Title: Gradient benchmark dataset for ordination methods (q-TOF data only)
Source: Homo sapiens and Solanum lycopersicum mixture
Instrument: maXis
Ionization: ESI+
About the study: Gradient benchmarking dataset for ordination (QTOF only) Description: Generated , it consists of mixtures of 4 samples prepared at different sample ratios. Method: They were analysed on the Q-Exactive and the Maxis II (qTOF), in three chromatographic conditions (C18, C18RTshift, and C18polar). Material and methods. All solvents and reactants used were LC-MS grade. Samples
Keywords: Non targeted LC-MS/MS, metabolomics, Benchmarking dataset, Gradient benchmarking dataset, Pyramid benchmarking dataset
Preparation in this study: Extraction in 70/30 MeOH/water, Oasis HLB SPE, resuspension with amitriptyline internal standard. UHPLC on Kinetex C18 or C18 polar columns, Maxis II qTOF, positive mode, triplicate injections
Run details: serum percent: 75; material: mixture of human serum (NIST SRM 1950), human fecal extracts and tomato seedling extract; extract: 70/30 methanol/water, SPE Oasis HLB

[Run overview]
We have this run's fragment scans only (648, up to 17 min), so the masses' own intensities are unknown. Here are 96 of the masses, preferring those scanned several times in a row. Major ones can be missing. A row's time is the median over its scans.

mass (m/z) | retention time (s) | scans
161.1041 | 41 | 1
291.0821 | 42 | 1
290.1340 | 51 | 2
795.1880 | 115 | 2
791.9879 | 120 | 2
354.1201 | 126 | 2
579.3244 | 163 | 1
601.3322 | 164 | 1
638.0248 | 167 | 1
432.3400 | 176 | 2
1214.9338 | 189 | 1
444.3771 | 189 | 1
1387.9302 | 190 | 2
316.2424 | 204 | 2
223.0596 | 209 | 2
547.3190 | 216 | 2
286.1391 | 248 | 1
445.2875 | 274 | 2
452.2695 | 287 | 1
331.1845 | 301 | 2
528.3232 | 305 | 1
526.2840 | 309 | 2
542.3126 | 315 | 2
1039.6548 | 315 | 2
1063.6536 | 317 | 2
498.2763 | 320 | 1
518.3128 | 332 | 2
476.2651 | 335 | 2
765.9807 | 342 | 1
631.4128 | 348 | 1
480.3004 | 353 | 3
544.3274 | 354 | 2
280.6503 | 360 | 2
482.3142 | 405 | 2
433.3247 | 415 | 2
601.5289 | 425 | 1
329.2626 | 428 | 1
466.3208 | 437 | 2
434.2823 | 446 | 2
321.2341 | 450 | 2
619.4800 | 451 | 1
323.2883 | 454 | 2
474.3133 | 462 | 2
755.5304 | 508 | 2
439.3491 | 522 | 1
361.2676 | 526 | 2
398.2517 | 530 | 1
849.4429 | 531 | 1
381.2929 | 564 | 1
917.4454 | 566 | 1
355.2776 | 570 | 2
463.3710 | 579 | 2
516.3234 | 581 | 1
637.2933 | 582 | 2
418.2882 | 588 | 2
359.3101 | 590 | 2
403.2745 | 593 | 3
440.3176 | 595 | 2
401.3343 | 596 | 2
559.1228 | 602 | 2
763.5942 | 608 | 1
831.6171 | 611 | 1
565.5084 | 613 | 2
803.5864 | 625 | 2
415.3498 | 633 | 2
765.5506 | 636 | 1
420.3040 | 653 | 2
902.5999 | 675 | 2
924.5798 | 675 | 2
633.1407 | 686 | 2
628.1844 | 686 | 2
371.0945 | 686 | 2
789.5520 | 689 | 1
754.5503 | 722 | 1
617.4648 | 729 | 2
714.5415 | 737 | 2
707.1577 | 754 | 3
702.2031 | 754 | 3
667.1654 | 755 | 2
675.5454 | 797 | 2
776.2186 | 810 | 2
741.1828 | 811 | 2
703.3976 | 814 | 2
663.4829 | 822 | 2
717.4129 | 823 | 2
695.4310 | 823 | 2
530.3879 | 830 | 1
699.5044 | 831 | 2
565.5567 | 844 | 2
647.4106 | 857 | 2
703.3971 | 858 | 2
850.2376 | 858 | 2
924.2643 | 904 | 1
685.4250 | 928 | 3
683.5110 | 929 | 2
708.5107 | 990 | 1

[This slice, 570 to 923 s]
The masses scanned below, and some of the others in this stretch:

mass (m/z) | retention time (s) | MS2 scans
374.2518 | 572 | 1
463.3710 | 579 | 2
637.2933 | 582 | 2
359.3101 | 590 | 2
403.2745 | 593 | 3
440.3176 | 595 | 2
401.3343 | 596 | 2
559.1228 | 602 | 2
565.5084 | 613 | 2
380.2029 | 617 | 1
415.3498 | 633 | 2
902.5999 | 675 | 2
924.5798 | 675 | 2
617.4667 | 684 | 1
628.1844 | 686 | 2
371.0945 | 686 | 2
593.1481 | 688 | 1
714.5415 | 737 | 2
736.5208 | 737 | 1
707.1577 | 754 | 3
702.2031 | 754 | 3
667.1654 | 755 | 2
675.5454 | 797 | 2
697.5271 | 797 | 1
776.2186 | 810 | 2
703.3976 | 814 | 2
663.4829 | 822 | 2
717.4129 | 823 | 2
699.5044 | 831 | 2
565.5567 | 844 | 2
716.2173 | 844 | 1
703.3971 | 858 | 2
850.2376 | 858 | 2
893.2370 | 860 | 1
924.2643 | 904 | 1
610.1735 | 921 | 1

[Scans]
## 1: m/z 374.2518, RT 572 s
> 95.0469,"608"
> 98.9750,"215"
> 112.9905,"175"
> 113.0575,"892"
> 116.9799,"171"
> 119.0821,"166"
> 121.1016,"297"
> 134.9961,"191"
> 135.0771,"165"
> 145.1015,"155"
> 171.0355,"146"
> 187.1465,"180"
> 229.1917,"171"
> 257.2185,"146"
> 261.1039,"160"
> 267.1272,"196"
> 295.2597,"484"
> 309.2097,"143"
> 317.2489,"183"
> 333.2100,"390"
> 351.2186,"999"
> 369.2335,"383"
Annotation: Tentative composition C19H36NO6+. This scan alone may not settle the call. Some main peaks are unassigned, so the spectrum may be mixed.

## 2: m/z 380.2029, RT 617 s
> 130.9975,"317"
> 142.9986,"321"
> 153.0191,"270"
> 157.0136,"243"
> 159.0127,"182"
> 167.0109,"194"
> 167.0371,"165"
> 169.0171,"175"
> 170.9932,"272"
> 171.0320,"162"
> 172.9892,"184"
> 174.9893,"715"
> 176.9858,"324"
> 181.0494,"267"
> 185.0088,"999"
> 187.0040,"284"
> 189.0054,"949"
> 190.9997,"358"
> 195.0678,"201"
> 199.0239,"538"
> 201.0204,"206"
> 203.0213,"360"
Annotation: Likely metal adduct ion.

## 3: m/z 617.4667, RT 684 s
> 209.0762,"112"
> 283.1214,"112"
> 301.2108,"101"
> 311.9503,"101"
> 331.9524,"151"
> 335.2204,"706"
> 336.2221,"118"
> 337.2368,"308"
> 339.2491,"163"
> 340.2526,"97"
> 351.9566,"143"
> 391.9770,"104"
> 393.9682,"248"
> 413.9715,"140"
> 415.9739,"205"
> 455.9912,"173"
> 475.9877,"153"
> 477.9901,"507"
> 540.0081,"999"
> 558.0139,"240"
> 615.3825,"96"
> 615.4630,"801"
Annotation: Tentative composition C36H64NaO6+. The selected precursor is its M+2 isotope peak.

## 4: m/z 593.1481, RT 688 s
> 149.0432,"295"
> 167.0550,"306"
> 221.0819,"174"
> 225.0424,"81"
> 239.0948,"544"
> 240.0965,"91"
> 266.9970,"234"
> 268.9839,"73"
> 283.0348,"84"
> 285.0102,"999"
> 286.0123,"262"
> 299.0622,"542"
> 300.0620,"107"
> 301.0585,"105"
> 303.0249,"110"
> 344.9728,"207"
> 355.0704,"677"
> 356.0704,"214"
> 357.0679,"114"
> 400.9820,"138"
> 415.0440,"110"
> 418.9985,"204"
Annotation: Likely siloxane background ion.

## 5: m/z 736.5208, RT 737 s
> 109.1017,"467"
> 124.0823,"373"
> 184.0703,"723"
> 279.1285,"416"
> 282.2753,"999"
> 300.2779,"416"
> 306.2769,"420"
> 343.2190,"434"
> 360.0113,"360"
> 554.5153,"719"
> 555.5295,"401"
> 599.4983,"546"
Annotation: Tentative composition C42H75NO7P+. This scan alone may not settle the call.
Peak assignments:
109.1017 = C8H13+
306.2769 = C20H36NO+
554.5153 = C34H68NO4+

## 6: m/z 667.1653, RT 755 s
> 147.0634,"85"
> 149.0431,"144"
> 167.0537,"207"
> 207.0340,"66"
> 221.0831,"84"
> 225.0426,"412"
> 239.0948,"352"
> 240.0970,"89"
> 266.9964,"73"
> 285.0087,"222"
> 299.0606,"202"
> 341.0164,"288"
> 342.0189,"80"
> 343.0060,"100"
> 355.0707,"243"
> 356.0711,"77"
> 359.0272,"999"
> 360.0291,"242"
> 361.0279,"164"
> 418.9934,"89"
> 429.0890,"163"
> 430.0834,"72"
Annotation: Likely siloxane background ion.

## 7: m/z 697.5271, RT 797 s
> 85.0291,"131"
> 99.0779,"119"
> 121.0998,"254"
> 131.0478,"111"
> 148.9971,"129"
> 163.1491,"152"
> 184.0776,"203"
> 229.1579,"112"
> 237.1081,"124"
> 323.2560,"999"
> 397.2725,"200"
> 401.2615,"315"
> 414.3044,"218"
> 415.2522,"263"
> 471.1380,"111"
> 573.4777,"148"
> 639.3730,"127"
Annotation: Tentative composition C40H73O9+. Another ion of the same compound would help confirm this.
Peak assignments:
85.0291 = C4H5O2+
121.0998 = C9H13+
131.0478 = C9H7O+
163.1491 = C12H19+
229.1579 = C16H21O+
323.2560 = C20H35O3+
573.4777 = C33H65O7+

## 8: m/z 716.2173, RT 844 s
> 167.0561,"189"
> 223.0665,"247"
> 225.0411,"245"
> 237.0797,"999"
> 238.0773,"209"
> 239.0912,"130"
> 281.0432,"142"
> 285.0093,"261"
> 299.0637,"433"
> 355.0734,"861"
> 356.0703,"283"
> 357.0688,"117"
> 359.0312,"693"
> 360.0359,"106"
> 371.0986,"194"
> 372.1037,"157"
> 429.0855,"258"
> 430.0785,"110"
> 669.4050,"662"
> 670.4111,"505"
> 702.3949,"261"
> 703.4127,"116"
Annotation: Likely siloxane background ion.

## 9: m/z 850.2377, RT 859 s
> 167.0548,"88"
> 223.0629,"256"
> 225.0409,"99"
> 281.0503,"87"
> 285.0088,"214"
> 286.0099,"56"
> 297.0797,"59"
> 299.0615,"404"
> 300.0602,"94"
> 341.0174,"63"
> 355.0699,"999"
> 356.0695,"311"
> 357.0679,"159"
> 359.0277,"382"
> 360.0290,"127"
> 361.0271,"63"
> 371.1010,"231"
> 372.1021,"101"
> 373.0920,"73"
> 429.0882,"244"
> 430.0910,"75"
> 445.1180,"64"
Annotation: Likely siloxane background ion.

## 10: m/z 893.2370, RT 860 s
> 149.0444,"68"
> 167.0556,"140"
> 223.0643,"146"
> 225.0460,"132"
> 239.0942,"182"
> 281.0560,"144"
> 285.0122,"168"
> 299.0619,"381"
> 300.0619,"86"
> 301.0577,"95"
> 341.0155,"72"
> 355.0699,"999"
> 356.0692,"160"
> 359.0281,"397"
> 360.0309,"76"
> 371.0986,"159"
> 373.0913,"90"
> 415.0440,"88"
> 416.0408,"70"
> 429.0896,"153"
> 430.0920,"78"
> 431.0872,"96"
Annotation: Likely siloxane background ion.

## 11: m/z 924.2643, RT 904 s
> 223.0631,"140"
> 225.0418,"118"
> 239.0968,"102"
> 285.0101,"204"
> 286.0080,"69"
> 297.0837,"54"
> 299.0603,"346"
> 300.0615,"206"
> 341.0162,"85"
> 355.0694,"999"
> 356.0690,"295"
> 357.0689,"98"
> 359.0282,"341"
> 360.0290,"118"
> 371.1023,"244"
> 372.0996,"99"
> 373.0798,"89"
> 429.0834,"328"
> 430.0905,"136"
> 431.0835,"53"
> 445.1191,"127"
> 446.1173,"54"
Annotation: Likely siloxane background ion.

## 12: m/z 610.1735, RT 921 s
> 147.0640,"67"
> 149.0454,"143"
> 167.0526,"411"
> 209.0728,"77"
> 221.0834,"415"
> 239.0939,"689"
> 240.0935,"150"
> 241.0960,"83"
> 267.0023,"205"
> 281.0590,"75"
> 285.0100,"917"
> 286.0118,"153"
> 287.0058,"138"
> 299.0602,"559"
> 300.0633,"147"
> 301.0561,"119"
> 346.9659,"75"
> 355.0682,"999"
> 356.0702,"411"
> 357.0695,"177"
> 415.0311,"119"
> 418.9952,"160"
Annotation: Likely siloxane background ion.

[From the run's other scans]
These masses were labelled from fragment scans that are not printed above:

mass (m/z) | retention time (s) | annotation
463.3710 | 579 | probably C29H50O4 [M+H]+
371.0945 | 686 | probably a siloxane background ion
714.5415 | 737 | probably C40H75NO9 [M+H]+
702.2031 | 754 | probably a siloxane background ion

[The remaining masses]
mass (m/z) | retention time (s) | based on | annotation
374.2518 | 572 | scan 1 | tentatively C19H36NO6+ (the spectrum may be mixed)
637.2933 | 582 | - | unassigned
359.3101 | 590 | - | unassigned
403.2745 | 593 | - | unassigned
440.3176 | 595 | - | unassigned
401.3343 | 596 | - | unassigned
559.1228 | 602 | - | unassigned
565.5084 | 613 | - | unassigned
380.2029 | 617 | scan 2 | probably a metal adduct ion
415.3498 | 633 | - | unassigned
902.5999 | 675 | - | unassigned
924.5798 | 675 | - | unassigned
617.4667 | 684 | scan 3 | perhaps an isotope peak of C36H64NaO6+
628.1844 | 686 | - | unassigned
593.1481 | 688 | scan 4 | probably a siloxane background ion
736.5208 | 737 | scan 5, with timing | tentatively C42H75NO7P+, though it may just be [M+Na]+ of the molecule that gives 714.5415 (C40H75NO9)
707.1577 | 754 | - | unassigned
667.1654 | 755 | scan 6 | probably a siloxane background ion
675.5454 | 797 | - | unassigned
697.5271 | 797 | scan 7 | tentatively C40H73O9+
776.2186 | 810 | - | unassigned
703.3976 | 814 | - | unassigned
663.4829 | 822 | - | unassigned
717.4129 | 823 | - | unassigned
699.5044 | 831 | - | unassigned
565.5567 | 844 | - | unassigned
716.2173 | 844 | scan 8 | probably a siloxane background ion
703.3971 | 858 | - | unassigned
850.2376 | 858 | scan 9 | probably a siloxane background ion
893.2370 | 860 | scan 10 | probably a siloxane background ion
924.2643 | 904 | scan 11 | probably a siloxane background ion
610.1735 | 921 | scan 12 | probably a siloxane background ion